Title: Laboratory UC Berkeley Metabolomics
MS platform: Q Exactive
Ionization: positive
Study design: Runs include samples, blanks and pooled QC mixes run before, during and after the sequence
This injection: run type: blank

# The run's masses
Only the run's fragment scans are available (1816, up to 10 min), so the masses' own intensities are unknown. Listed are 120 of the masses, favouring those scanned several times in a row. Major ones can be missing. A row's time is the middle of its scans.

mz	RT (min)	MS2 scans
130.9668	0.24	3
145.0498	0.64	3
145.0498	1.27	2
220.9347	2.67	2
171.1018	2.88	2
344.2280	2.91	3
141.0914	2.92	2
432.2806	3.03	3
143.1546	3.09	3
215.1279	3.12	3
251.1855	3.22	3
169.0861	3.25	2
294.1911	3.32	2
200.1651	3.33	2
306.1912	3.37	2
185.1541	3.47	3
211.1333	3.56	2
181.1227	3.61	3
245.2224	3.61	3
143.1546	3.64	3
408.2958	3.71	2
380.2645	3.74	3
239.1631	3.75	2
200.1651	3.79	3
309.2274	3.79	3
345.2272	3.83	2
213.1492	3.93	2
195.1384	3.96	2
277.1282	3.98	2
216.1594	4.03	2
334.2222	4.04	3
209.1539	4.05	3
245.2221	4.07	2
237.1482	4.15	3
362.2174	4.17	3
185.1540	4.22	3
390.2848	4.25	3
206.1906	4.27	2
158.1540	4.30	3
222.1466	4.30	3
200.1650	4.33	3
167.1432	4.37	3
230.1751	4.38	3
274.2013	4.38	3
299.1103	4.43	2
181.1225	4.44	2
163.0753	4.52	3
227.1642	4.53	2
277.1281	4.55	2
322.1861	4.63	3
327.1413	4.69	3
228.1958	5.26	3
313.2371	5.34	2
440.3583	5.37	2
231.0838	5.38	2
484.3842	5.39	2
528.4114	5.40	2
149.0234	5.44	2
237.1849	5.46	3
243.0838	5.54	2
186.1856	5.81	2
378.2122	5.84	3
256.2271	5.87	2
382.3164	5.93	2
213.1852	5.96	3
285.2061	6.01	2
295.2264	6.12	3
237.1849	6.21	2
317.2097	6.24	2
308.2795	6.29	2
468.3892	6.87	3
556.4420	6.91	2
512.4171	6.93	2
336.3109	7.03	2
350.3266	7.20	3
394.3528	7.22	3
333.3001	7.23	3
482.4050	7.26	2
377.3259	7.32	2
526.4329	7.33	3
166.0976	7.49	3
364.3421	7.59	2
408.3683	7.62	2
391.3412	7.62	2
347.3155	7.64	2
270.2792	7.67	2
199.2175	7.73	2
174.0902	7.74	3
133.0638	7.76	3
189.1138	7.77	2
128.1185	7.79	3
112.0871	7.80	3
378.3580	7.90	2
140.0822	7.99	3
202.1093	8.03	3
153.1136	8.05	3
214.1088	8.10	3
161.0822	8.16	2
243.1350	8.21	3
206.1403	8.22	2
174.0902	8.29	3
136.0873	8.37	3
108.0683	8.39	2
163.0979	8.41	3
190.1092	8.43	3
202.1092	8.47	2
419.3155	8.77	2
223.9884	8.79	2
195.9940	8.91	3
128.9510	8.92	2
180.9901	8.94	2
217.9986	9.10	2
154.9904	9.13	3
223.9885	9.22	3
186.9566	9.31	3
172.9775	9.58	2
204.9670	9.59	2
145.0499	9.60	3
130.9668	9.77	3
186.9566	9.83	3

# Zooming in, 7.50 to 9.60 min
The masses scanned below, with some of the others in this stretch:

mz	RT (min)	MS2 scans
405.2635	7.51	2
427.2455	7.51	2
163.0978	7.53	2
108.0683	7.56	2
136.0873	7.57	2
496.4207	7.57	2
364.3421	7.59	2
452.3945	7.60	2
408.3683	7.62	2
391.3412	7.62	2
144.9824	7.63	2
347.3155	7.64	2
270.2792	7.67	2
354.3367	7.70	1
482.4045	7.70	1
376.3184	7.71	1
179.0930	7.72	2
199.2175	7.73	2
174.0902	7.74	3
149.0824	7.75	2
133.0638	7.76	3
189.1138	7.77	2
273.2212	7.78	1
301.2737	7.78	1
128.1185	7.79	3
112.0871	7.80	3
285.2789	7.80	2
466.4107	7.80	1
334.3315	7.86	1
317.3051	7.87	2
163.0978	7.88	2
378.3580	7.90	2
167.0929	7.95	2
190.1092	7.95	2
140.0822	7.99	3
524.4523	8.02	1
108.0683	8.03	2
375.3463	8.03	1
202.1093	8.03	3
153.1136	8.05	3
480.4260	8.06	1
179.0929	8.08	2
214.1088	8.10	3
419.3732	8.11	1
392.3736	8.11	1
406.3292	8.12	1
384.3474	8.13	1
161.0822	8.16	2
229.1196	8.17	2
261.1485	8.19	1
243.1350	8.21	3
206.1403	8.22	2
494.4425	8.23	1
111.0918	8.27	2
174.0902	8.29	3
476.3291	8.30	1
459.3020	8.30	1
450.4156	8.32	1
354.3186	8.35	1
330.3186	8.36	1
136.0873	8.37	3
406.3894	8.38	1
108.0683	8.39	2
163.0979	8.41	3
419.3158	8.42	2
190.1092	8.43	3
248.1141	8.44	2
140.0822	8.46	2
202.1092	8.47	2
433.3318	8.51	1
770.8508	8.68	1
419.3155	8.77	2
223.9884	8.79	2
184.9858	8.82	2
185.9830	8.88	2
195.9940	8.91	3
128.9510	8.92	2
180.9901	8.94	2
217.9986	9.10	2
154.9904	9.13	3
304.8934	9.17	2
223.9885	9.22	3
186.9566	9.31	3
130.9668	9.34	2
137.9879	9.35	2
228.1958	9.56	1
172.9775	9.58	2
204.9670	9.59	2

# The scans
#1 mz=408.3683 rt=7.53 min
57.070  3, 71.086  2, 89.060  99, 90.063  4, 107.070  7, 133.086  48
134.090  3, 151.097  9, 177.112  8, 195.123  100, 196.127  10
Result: Tentatively 2-[2-[2-(2-tetradecoxyethoxy)ethoxy]ethoxy]ethanol, CCCCCCCCCCCCCCOCCOCCOCCOCCO or a related isomer (C22H46O5, [M+NH4]+). Class: Organooxygen compounds.
Peak formulas, by exact mass:
- 107.070 = C4H11O3+
- 151.097 = C6H15O4+
- 195.123 = C8H19O5+

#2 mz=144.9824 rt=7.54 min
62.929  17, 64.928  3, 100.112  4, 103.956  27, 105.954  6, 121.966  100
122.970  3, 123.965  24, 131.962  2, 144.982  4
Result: Likely inorganic or metal-containing ion.

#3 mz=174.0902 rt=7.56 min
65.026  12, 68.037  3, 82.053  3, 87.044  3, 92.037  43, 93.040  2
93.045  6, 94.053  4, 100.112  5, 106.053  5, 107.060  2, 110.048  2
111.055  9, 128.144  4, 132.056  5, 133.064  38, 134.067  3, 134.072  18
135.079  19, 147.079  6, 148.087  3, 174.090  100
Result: Neutral losses: HCN to 147.079. By mass alone: 134.072 C7H8N3+, 132.056 C7H6N3+, 107.060 C6H7N2+, 100.112 C6H14N+. Formula: undetermined. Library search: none.

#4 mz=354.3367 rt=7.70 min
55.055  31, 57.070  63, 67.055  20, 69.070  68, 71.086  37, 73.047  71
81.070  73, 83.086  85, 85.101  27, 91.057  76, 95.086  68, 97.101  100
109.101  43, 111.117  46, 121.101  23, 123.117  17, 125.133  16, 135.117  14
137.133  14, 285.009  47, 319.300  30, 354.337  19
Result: The ion is C22H44NO2+.
Peak formulas, by exact mass:
- 55.055 = C4H7+
- 57.070 = C4H9+
- 67.055 = C5H7+
- 69.070 = C5H9+
- 71.086 = C5H11+
- 81.070 = C6H9+
- 83.086 = C6H11+
- 85.101 = C6H13+
- 95.086 = C7H11+
- 97.101 = C7H13+
- 109.101 = C8H13+
- 111.117 = C8H15+
- 121.101 = C9H13+
- 123.117 = C9H15+
- 125.133 = C9H17+
- 135.117 = C10H15+
- 137.133 = C10H17+
- 319.300 = C22H39O+ loss of H2O + NH3
- 354.337 = C22H44NO2+ (precursor)

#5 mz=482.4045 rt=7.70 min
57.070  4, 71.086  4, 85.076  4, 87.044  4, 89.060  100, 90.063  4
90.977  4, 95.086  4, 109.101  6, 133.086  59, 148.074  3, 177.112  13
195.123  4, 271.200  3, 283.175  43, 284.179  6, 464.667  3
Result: C25H56NO7+; most likely C25H52O7 as [M+NH4]+. No structure assigned. Class: Organooxygen compounds.
Candidates for C25H52O7 [M+NH4]+, with the chance of each:
- CCCCCCCCCCCCCOCCOCCOCCOCCOCCOCCO (0.28)
- CCCCCCCCCCCC(C)OCCOCCOCCOCCOCCOCCO (in silico) (0.06)
- other (0.66)
Peak formulas, by exact mass:
- 57.070 = C4H9+
- 71.086 = C5H11+
- 87.044 = C4H7O2+
- 95.086 = C7H11+
- 109.101 = C8H13+
- 195.123 = C8H19O5+
- 283.175 = C12H27O7+

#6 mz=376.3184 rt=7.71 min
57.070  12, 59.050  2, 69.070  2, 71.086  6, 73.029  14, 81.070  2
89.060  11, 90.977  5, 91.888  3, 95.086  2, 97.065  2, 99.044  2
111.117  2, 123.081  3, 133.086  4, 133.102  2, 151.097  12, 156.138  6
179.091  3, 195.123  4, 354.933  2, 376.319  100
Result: The ion is C22H43NNaO2+. This ion alone may not settle the call.
Peak formulas, by exact mass:
- 57.070 = C4H9+
- 59.050 = C3H7O+
- 69.070 = C5H9+
- 71.086 = C5H11+
- 73.029 = C3H5O2+
- 81.070 = C6H9+
- 95.086 = C7H11+
- 97.065 = C6H9O+
- 99.044 = C5H7O2+
- 111.117 = C8H15+
- 123.081 = C8H11O+
- 133.102 = C10H13+
- 156.138 = C9H18NO+
- 376.319 = C22H43NNaO2+ (precursor)

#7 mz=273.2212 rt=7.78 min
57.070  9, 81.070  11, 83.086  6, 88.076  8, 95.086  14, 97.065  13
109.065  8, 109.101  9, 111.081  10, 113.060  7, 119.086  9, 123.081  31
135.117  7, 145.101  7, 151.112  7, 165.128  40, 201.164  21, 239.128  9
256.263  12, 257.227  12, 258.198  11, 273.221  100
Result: The ion is C19H29O+.
Peak formulas, by exact mass:
- 57.070 = C4H9+
- 81.070 = C6H9+
- 83.086 = C6H11+
- 95.086 = C7H11+
- 97.065 = C6H9O+
- 109.065 = C7H9O+
- 109.101 = C8H13+
- 111.081 = C7H11O+
- 119.086 = C9H11+
- 123.081 = C8H11O+
- 135.117 = C10H15+
- 145.101 = C11H13+
- 151.112 = C10H15O+
- 165.128 = C11H17O+
- 201.164 = C15H21+ loss of C4H8O
- 258.198 = C18H26O+•
- 273.221 = C19H29O+ (precursor)

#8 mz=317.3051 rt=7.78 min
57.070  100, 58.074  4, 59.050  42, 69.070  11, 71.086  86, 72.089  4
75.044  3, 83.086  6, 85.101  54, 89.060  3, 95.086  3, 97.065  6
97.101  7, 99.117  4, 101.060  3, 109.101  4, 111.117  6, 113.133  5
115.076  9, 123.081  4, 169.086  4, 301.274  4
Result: C19H41O3+; most likely C19H40O3 as [M+H]+. No structure assigned.
Peak formulas, by exact mass:
- 57.070 = C4H9+
- 59.050 = C3H7O+
- 69.070 = C5H9+
- 71.086 = C5H11+
- 83.086 = C6H11+
- 85.101 = C6H13+
- 97.065 = C6H9O+
- 97.101 = C7H13+
- 99.117 = C7H15+
- 111.117 = C8H15+
- 113.133 = C8H17+
- 115.076 = C6H11O2+

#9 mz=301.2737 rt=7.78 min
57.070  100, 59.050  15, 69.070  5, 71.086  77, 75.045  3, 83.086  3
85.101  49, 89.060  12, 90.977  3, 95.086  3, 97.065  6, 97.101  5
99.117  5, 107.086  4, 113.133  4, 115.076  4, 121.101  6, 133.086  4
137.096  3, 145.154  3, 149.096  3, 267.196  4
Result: C18H37O3+; most likely C18H36O3 as [M+H]+. No structure assigned.
Peak formulas, by exact mass:
- 57.070 = C4H9+
- 59.050 = C3H7O+
- 69.070 = C5H9+
- 71.086 = C5H11+
- 85.101 = C6H13+
- 97.065 = C6H9O+
- 97.101 = C7H13+
- 99.117 = C7H15+
- 107.086 = C8H11+
- 115.076 = C6H11O2+
- 121.101 = C9H13+

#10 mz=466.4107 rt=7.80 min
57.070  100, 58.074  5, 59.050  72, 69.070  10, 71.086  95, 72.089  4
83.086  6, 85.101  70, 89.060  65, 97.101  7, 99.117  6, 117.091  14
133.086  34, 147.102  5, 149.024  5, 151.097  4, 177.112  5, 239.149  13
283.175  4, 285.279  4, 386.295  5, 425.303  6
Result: C25H56NO6+; most likely C25H52O6 as [M+NH4]+. No structure assigned.
Candidates for C25H52O6 [M+NH4]+, with the chance of each:
- CCCCCCCCCCCCCCCOCCOCCOCCOCCOCCO (0.29)
- CC(C)CCCC(C)CCCC(C)CCOCCOCCOCCOCCOCCO (0.03)
- other (0.68)
Peak formulas, by exact mass:
- 57.070 = C4H9+
- 59.050 = C3H7O+
- 69.070 = C5H9+
- 71.086 = C5H11+
- 83.086 = C6H11+
- 85.101 = C6H13+
- 97.101 = C7H13+
- 99.117 = C7H15+
- 117.091 = C6H13O2+
- 147.102 = C7H15O3+
- 151.097 = C6H15O4+
- 239.149 = C10H23O6+

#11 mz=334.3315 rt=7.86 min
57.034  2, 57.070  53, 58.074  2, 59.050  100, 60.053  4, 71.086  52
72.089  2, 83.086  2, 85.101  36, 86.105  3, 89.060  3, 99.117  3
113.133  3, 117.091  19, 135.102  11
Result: Elutes with scan 8, and the two masses fit one molecule, C19H40O3, as [M+H]+ there and [M+NH4]+ here. That would make the ion C19H44NO3+.
Peak formulas, by exact mass:
- 57.070 = C4H9+
- 59.050 = C3H7O+
- 71.086 = C5H11+
- 85.101 = C6H13+
- 117.091 = C6H13O2+
- 135.102 = C6H15O3+

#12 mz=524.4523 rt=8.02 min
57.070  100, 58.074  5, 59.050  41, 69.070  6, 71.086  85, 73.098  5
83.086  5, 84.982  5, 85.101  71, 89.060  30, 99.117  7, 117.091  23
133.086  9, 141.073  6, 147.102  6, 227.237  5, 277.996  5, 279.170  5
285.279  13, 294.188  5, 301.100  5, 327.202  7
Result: C28H62NO7+; most likely C28H58O7 as [M+NH4]+. No structure assigned. Class: Organooxygen compounds.
Candidates for C28H58O7 [M+NH4]+, with the chance of each:
- CCCCCCCCCCCCOCC(C)OCC(C)OCC(C)OCC(C)OCCOCCO (0.12)
- CCCCCCCCCCOCC(C)OCC(C)OCC(C)OCC(C)OCC(C)OCC(C)O (in silico) (0.09)
- other (0.79)
Peak formulas, by exact mass:
- 57.070 = C4H9+
- 59.050 = C3H7O+
- 69.070 = C5H9+
- 71.086 = C5H11+
- 83.086 = C6H11+
- 85.101 = C6H13+
- 99.117 = C7H15+
- 117.091 = C6H13O2+
- 147.102 = C7H15O3+
- 227.237 = C15H31O+
- 285.279 = C18H37O2+

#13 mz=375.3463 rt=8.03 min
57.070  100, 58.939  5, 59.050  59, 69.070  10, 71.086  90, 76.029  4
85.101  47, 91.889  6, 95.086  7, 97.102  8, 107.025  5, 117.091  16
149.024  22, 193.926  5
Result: C22H47O4+; most likely C22H46O4 as [M+H]+. No structure assigned.
Candidates for C22H46O4 [M+H]+, with the chance of each:
- 2-[2-[2-(11-methyldodecoxy)propoxy]propoxy]propan-1-ol, CC(C)CCCCCCCCCCOC(C)COC(C)COC(C)CO (0.09)
- CCCCCCCCCCCCCOCC(C)OCC(C)OCC(C)O (in silico) (0.07)
- other (0.84)
Peak formulas, by exact mass:
- 57.070 = C4H9+
- 59.050 = C3H7O+
- 69.070 = C5H9+
- 71.086 = C5H11+
- 85.101 = C6H13+
- 95.086 = C7H11+
- 97.102 = C7H13+
- 117.091 = C6H13O2+

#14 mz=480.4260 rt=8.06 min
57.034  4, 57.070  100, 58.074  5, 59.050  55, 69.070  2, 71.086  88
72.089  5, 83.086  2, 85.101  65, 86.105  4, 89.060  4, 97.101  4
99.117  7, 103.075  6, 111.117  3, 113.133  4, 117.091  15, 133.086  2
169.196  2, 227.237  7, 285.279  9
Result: C26H58NO6+; most likely C26H54O6 as [M+NH4]+. No structure assigned.
Candidates for C26H54O6 [M+NH4]+, with the chance of each:
- CCCCCCCCCCCCOCC(C)OCC(C)OCC(C)OCC(C)OCCO (in silico) (0.06)
- CCCCCCCCCCCOCC(C)OCC(C)OCC(C)OCC(C)OCC(C)O (in silico) (0.05)
- other (0.89)
Peak formulas, by exact mass:
- 57.034 = C3H5O+
- 57.070 = C4H9+
- 59.050 = C3H7O+
- 71.086 = C5H11+
- 85.101 = C6H13+
- 99.117 = C7H15+
- 103.075 = C5H11O2+
- 117.091 = C6H13O2+
- 227.237 = C15H31O+

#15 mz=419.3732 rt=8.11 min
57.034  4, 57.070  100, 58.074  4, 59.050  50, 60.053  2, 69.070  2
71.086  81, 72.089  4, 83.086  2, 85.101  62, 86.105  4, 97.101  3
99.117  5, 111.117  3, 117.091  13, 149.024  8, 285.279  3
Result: Tentatively CCCCCCCCCCCCOCC(C)OCC(C)OCC(C)OCC(C)O or a related isomer (C24H50O5, [M+H]+). Class: Organooxygen compounds.
Peak formulas, by exact mass:
- 57.070 = C4H9+
- 59.050 = C3H7O+
- 71.086 = C5H11+
- 85.101 = C6H13+
- 99.117 = C7H15+
- 117.091 = C6H13O2+

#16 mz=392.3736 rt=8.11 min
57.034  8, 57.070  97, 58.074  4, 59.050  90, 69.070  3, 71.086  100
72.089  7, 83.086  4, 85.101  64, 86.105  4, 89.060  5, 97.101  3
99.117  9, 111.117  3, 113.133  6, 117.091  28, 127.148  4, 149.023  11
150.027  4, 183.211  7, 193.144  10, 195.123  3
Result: Comes out with scan 13, and together they fit one molecule, C22H46O4, as [M+H]+ there and [M+NH4]+ here. So this ion is probably C22H50NO4+.
Candidates for C22H46O4 [M+NH4]+, with the chance of each:
- CCCCCCCCCCCCCOCC(C)OCC(C)OCC(C)O (in silico) (0.10)
- other (0.90)
Peak formulas, by exact mass:
- 57.034 = C3H5O+
- 57.070 = C4H9+
- 59.050 = C3H7O+
- 71.086 = C5H11+
- 83.086 = C6H11+
- 85.101 = C6H13+
- 99.117 = C7H15+
- 113.133 = C8H17+
- 117.091 = C6H13O2+
- 127.148 = C9H19+
- 183.211 = C13H27+
- 193.144 = C9H21O4+

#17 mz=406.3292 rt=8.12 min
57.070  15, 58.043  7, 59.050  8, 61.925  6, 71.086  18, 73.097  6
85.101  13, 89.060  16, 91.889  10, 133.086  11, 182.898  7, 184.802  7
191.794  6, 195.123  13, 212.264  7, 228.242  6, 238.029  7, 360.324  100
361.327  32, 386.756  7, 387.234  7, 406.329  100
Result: C23H45NNaO3+; most likely C23H45NO3 as [M+Na]+. No structure assigned. This ion alone may not settle the call.
Peak formulas, by exact mass:
- 57.070 = C4H9+
- 59.050 = C3H7O+
- 71.086 = C5H11+
- 85.101 = C6H13+
- 360.324 = C22H43NNaO+ loss of CH2O2
- 406.329 = C23H45NNaO3+ (precursor)

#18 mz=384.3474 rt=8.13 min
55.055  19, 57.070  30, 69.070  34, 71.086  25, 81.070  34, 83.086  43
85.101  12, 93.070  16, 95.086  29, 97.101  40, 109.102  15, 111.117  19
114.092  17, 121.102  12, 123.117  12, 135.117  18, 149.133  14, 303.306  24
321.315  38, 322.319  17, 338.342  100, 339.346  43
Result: Elutes with scan 17, and together they fit one molecule, C23H45NO3, as [M+Na]+ there and [M+H]+ here. The ion is then C23H46NO3+.
Candidates for C23H45NO3 [M+H]+, with the chance of each:
- 23-amino-23-oxotricosanoic acid, NC(=O)CCCCCCCCCCCCCCCCCCCCCC(=O)O (0.14)
- other (0.86)
Peak formulas, by exact mass:
- 55.055 = C4H7+
- 57.070 = C4H9+
- 69.070 = C5H9+
- 71.086 = C5H11+
- 81.070 = C6H9+
- 83.086 = C6H11+
- 85.101 = C6H13+
- 93.070 = C7H9+
- 95.086 = C7H11+
- 97.101 = C7H13+
- 109.102 = C8H13+
- 111.117 = C8H15+
- 114.092 = C6H12NO+
- 121.102 = C9H13+
- 123.117 = C9H15+
- 135.117 = C10H15+
- 149.133 = C11H17+
- 303.306 = C22H39+
- 321.315 = C22H41O+ loss of CH5NO2
- 338.342 = C22H44NO+ loss of CH2O2

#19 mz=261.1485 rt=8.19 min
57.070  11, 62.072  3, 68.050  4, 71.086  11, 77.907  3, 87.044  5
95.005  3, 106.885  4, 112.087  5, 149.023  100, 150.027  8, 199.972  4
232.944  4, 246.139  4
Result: Tentative composition C16H21O3+. This spectrum alone may not be enough to confirm it.
Candidates for C16H20O3 [M+H]+, with the chance of each:
- Lahorenoic acid A, CC(=O)C=Cc1ccccc1CCCCCC(=O)O (0.07)
- 6-(2-phenylethyl)-6-propyloxane-2,4-dione, CCCC1(CCc2ccccc2)CC(=O)CC(=O)O1 (0.04)
- other (0.89)
Peak formulas, by exact mass:
- 57.070 = C4H9+
- 71.086 = C5H11+
- 87.044 = C4H7O2+
- 149.023 = C8H5O3+

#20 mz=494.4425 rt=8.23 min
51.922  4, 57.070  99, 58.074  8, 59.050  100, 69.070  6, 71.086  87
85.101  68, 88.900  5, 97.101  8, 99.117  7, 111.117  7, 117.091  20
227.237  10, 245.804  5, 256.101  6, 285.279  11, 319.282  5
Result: C27H60NO6+; most likely C27H56O6 as [M+NH4]+. No structure assigned. Class: Organooxygen compounds.
Candidates for C27H56O6 [M+NH4]+, with the chance of each:
- CCCCCCCCCCCCOCC(C)OCC(C)OCC(C)OCC(C)OCC(C)O (in silico) (0.19)
- CCCCCCCCCCCCOC(C)COC(C)COC(C)COC(C)COC(C)CO (0.12)
- other (0.69)
Peak formulas, by exact mass:
- 57.070 = C4H9+
- 59.050 = C3H7O+
- 69.070 = C5H9+
- 71.086 = C5H11+
- 85.101 = C6H13+
- 97.101 = C7H13+
- 99.117 = C7H15+
- 111.117 = C8H15+
- 117.091 = C6H13O2+
- 227.237 = C15H31O+

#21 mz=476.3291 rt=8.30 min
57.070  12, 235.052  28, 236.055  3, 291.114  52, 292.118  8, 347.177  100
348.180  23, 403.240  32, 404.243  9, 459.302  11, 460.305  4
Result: Tentatively bis(2,4-ditert-butylphenyl) hydrogen phosphite, CC(C)(C)c1ccc(OP(O)Oc2ccc(C(C)(C)C)cc2C(C)(C)C)c(C(C)(C)C)c1 (C28H43O3P, [M+NH4]+). Class: Benzene and substituted derivatives.
Candidates for C28H43O3P [M+NH4]+, with the chance of each:
- bis(2,4-ditert-butylphenyl) hydrogen phosphite, CC(C)(C)c1ccc(OP(O)Oc2ccc(C(C)(C)C)cc2C(C)(C)C)c(C(C)(C)C)c1 (0.59)
- other (0.41)
Peak formulas, by exact mass:
- 57.070 = C4H9+
- 235.052 = C12H12O3P+
- 291.114 = C16H20O3P+
- 347.177 = C20H28O3P+
- 403.240 = C24H36O3P+ loss of C4H11N
- 459.302 = C28H44O3P+ loss of NH3

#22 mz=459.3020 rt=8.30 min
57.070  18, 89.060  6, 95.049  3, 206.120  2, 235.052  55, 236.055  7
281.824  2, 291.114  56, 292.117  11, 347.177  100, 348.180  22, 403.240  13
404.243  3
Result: Comes out with scan 21, and together they fit one molecule, C28H43O3P, as [M+NH4]+ there and [M+H]+ here. The ion is then C28H44O3P+.
Candidates for C28H43O3P [M+H]+, with the chance of each:
- bis(2,4-ditert-butylphenyl) hydrogen phosphite, CC(C)(C)c1ccc(OP(O)Oc2ccc(C(C)(C)C)cc2C(C)(C)C)c(C(C)(C)C)c1 (0.49)
- bis(3,5-ditert-butylphenyl) hydrogen phosphite, CC(C)(C)c1cc(OP(O)Oc2cc(C(C)(C)C)cc(C(C)(C)C)c2)cc(C(C)(C)C)c1 (0.03)
- bis(3,4-ditert-butylphenyl) hydrogen phosphite, CC(C)(C)c1ccc(OP(O)Oc2ccc(C(C)(C)C)c(C(C)(C)C)c2)cc1C(C)(C)C (0.03)
- other (0.45)
Peak formulas, by exact mass:
- 57.070 = C4H9+
- 235.052 = C12H12O3P+
- 291.114 = C16H20O3P+
- 347.177 = C20H28O3P+
- 403.240 = C24H36O3P+ loss of C4H8

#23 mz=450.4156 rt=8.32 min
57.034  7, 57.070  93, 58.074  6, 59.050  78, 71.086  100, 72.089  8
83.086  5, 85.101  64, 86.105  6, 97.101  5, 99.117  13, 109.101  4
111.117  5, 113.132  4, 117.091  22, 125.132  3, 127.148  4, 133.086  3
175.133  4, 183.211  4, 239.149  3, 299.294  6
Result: C25H56NO5+; most likely C25H52O5 as [M+NH4]+. No structure assigned.
Candidates for C25H52O5 [M+NH4]+, with the chance of each:
- CCCCCCCCCCCCCOCC(C)OCC(C)OCC(C)OCC(C)O (in silico) (0.19)
- other (0.81)
Peak formulas, by exact mass:
- 57.034 = C3H5O+
- 57.070 = C4H9+
- 59.050 = C3H7O+
- 71.086 = C5H11+
- 83.086 = C6H11+
- 85.101 = C6H13+
- 97.101 = C7H13+
- 99.117 = C7H15+
- 111.117 = C8H15+
- 113.132 = C8H17+
- 117.091 = C6H13O2+
- 183.211 = C13H27+

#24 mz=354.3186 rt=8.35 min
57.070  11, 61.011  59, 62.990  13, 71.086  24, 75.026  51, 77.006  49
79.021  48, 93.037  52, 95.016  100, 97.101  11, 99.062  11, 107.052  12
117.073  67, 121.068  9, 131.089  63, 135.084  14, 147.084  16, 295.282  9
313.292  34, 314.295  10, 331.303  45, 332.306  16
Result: By mass alone: 97.101 C7H13+, 71.086 C5H11+, 57.070 C4H9+. Formula: undetermined. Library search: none.

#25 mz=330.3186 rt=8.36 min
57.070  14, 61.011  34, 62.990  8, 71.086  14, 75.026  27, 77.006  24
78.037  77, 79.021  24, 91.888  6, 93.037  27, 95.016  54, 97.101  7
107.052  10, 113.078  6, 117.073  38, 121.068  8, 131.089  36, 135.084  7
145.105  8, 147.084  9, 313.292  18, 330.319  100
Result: Neutral losses: NH3 to 313.292. By mass alone: 97.101 C7H13+, 71.086 C5H11+, 57.070 C4H9+. Formula: undetermined. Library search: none.

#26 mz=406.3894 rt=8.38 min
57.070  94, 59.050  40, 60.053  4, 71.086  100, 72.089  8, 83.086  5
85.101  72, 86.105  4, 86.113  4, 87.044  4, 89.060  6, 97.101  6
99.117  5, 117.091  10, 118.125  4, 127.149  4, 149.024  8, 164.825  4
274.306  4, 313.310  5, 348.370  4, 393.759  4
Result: Tentatively CCCCCCCCCCCCCCOCC(C)OCC(C)OCC(C)O or a related isomer (C23H48O4, [M+NH4]+).
Candidates for C23H48O4 [M+NH4]+, with the chance of each:
- CCCCCCCCCCCCCCOCC(C)OCC(C)OCC(C)O (0.30)
- 2-[2-(2-tetradecoxypropoxy)propoxy]propan-1-ol, CCCCCCCCCCCCCCOC(C)COC(C)COC(C)CO (0.04)
- other (0.66)
Peak formulas, by exact mass:
- 57.070 = C4H9+
- 59.050 = C3H7O+
- 71.086 = C5H11+
- 83.086 = C6H11+
- 85.101 = C6H13+
- 87.044 = C4H7O2+
- 97.101 = C7H13+
- 99.117 = C7H15+
- 117.091 = C6H13O2+
- 313.310 = C20H41O2+

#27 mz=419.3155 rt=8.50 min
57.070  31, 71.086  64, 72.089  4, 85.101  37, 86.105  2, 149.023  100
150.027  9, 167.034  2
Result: Precursor ion composition C26H43O4+; no structure assigned.
Peak formulas, by exact mass:
- 57.070 = C4H9+
- 71.086 = C5H11+
- 85.101 = C6H13+
- 149.023 = C8H5O3+

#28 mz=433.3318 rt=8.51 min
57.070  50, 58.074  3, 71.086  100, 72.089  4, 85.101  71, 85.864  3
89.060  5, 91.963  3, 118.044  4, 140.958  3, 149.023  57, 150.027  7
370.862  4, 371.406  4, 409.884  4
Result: C27H45O4+; most likely C27H44O4 as [M+H]+. No structure assigned. Class: Benzene and substituted derivatives.
Candidates for C27H44O4 [M+H]+, with the chance of each:
- CC(C)CCCCCCCOC(=O)c1ccccc1C(=O)OCCCCCCC(C)C (0.14)
- 2-O-decyl 1-O-nonyl benzene-1,2-dicarboxylate, CCCCCCCCCCOC(=O)c1ccccc1C(=O)OCCCCCCCCC (0.09)
- other (0.77)
Peak formulas, by exact mass:
- 57.070 = C4H9+
- 71.086 = C5H11+
- 85.101 = C6H13+
- 149.023 = C8H5O3+

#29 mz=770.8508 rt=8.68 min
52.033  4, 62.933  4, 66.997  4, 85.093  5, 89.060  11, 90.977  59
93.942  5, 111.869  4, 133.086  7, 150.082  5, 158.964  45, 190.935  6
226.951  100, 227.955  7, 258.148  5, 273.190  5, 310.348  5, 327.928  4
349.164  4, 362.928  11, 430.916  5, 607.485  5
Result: By mass alone: 133.086 C6H13O3+, 89.060 C4H9O2+. Formula: undetermined. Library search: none.

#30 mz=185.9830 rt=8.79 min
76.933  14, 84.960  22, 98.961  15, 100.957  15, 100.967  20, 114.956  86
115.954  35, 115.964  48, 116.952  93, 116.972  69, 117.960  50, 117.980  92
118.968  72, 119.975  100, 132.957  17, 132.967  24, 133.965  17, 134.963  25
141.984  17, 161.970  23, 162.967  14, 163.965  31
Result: Likely inorganic or metal-containing ion.

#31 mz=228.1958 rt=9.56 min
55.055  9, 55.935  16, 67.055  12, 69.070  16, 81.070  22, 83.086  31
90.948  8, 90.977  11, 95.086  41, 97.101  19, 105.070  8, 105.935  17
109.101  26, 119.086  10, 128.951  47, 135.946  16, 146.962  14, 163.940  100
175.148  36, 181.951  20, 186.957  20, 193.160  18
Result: The ion is C13H26NO2+.

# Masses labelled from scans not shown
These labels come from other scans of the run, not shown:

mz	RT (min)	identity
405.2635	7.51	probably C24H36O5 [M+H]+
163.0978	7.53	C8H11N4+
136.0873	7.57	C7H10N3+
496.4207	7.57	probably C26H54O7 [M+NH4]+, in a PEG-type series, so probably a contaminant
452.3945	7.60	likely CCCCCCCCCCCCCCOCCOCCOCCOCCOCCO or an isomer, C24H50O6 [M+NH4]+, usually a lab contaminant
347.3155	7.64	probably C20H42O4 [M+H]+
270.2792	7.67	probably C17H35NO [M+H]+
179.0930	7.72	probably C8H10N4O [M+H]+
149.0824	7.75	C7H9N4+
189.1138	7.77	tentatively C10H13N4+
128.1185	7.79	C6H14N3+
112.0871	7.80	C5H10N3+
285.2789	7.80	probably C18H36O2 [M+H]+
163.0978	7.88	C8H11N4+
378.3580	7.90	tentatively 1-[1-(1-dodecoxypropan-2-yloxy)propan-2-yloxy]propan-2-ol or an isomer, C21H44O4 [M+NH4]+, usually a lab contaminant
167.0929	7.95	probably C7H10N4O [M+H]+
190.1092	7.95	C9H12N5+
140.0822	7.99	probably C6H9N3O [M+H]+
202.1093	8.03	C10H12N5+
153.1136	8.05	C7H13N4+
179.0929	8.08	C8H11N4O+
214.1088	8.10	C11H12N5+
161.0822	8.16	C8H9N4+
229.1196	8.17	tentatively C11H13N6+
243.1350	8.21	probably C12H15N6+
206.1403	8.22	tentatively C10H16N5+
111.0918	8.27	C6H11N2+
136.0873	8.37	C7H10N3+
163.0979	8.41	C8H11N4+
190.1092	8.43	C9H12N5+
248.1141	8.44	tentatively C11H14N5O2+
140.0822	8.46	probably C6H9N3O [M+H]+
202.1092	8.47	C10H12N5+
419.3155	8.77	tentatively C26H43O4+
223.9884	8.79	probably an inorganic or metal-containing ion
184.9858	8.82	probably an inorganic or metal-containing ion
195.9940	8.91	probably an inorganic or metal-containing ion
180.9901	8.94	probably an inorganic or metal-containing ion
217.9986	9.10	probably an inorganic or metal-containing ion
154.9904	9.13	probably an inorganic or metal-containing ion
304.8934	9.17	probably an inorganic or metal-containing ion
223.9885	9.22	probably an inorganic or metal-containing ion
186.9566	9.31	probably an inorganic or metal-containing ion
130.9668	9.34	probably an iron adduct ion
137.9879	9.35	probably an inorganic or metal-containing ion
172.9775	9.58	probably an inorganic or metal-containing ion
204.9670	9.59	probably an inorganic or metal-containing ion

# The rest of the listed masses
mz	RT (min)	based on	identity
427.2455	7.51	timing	probably [M+Na]+ of the molecule that gives 405.2635 (C24H36O5)
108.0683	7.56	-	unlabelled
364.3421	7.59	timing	probably [M+NH4]+ of the molecule that gives 347.3155 (C20H42O4)
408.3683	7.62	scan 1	tentatively 2-[2-[2-(2-tetradecoxyethoxy)ethoxy]ethoxy]ethanol or an isomer, C22H46O5 [M+NH4]+, usually a lab contaminant
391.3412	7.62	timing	probably [M+H]+ of the molecule that gives 408.3683 (C22H46O5), usually a lab contaminant
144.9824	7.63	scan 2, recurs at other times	probably an inorganic or metal-containing ion (perhaps background, or a peak's tail)
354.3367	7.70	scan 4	C22H44NO2+
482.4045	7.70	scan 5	probably C25H52O7 [M+NH4]+
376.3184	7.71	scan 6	probably C22H43NNaO2+
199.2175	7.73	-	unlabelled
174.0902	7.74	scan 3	unlabelled
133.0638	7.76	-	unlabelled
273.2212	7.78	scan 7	C19H29O+
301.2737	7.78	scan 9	probably C18H36O3 [M+H]+
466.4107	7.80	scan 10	probably C25H52O6 [M+NH4]+, in a PEG-type series, so probably a contaminant
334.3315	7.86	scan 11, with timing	probably [M+NH4]+ of the molecule that gives 317.3051 (C19H40O3)
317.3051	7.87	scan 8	probably C19H40O3 [M+H]+
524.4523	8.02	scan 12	probably C28H58O7 [M+NH4]+
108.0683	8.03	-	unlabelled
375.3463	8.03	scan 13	probably C22H46O4 [M+H]+
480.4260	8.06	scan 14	probably C26H54O6 [M+NH4]+
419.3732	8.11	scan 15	tentatively CCCCCCCCCCCCOCC(C)OCC(C)OCC(C)OCC(C)O or an isomer, C24H50O5 [M+H]+, usually a lab contaminant
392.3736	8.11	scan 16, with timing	probably [M+NH4]+ of the molecule that gives 375.3463 (C22H46O4)
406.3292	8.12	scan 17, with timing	probably [M+Na]+ of the molecule that gives 384.3474 (C23H45NO3)
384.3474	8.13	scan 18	probably C23H45NO3 [M+H]+
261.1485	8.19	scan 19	tentatively C16H21O3+
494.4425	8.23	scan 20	probably C27H56O6 [M+NH4]+
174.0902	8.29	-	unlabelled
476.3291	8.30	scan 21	tentatively bis(2,4-ditert-butylphenyl) hydrogen phosphite, C28H43O3P [M+NH4]+, usually a lab contaminant
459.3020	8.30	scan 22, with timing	probably [M+H]+ of the molecule that gives 476.3291 (C28H43O3P), usually a lab contaminant
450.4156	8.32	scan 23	probably C25H52O5 [M+NH4]+
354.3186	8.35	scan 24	unlabelled
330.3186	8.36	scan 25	unlabelled
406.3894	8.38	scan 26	tentatively CCCCCCCCCCCCCCOCC(C)OCC(C)OCC(C)O or an isomer, C23H48O4 [M+NH4]+, usually a lab contaminant
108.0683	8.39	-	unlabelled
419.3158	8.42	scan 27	C26H43O4+
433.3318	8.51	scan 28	probably C27H44O4 [M+H]+
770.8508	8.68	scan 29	unlabelled
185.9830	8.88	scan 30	probably an inorganic or metal-containing ion
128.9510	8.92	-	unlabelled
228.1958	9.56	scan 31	probably C13H26NO2+

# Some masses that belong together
- At 7.51 min, 2 masses probably come from one molecule, C24H36O5: 405.2635 [M+H]+ and 427.2455 [M+Na]+.
- At 7.62 min, 2 masses probably come from one molecule, tentatively 2-[2-[2-(2-tetradecoxyethoxy)ethoxy]ethoxy]ethanol or an isomer (C22H46O5), usually a lab contaminant: 408.3683 [M+NH4]+ and 391.3412 [M+H]+.
- At 7.64 min, 2 masses probably come from one molecule, C20H42O4: 347.3155 [M+H]+ and 364.3421 [M+NH4]+.
- At 7.87 min, 2 masses probably come from one molecule, C19H40O3: 317.3051 [M+H]+ and 334.3315 [M+NH4]+.
- At 8.03 min, 2 masses probably come from one molecule, C22H46O4: 375.3463 [M+H]+ and 392.3736 [M+NH4]+.
- At 8.13 min, 2 masses probably come from one molecule, C23H45NO3: 384.3474 [M+H]+ and 406.3292 [M+Na]+.
- At 8.30 min, 2 masses probably come from one molecule, tentatively bis(2,4-ditert-butylphenyl) hydrogen phosphite (C28H43O3P), usually a lab contaminant: 476.3291 [M+NH4]+ and 459.3020 [M+H]+.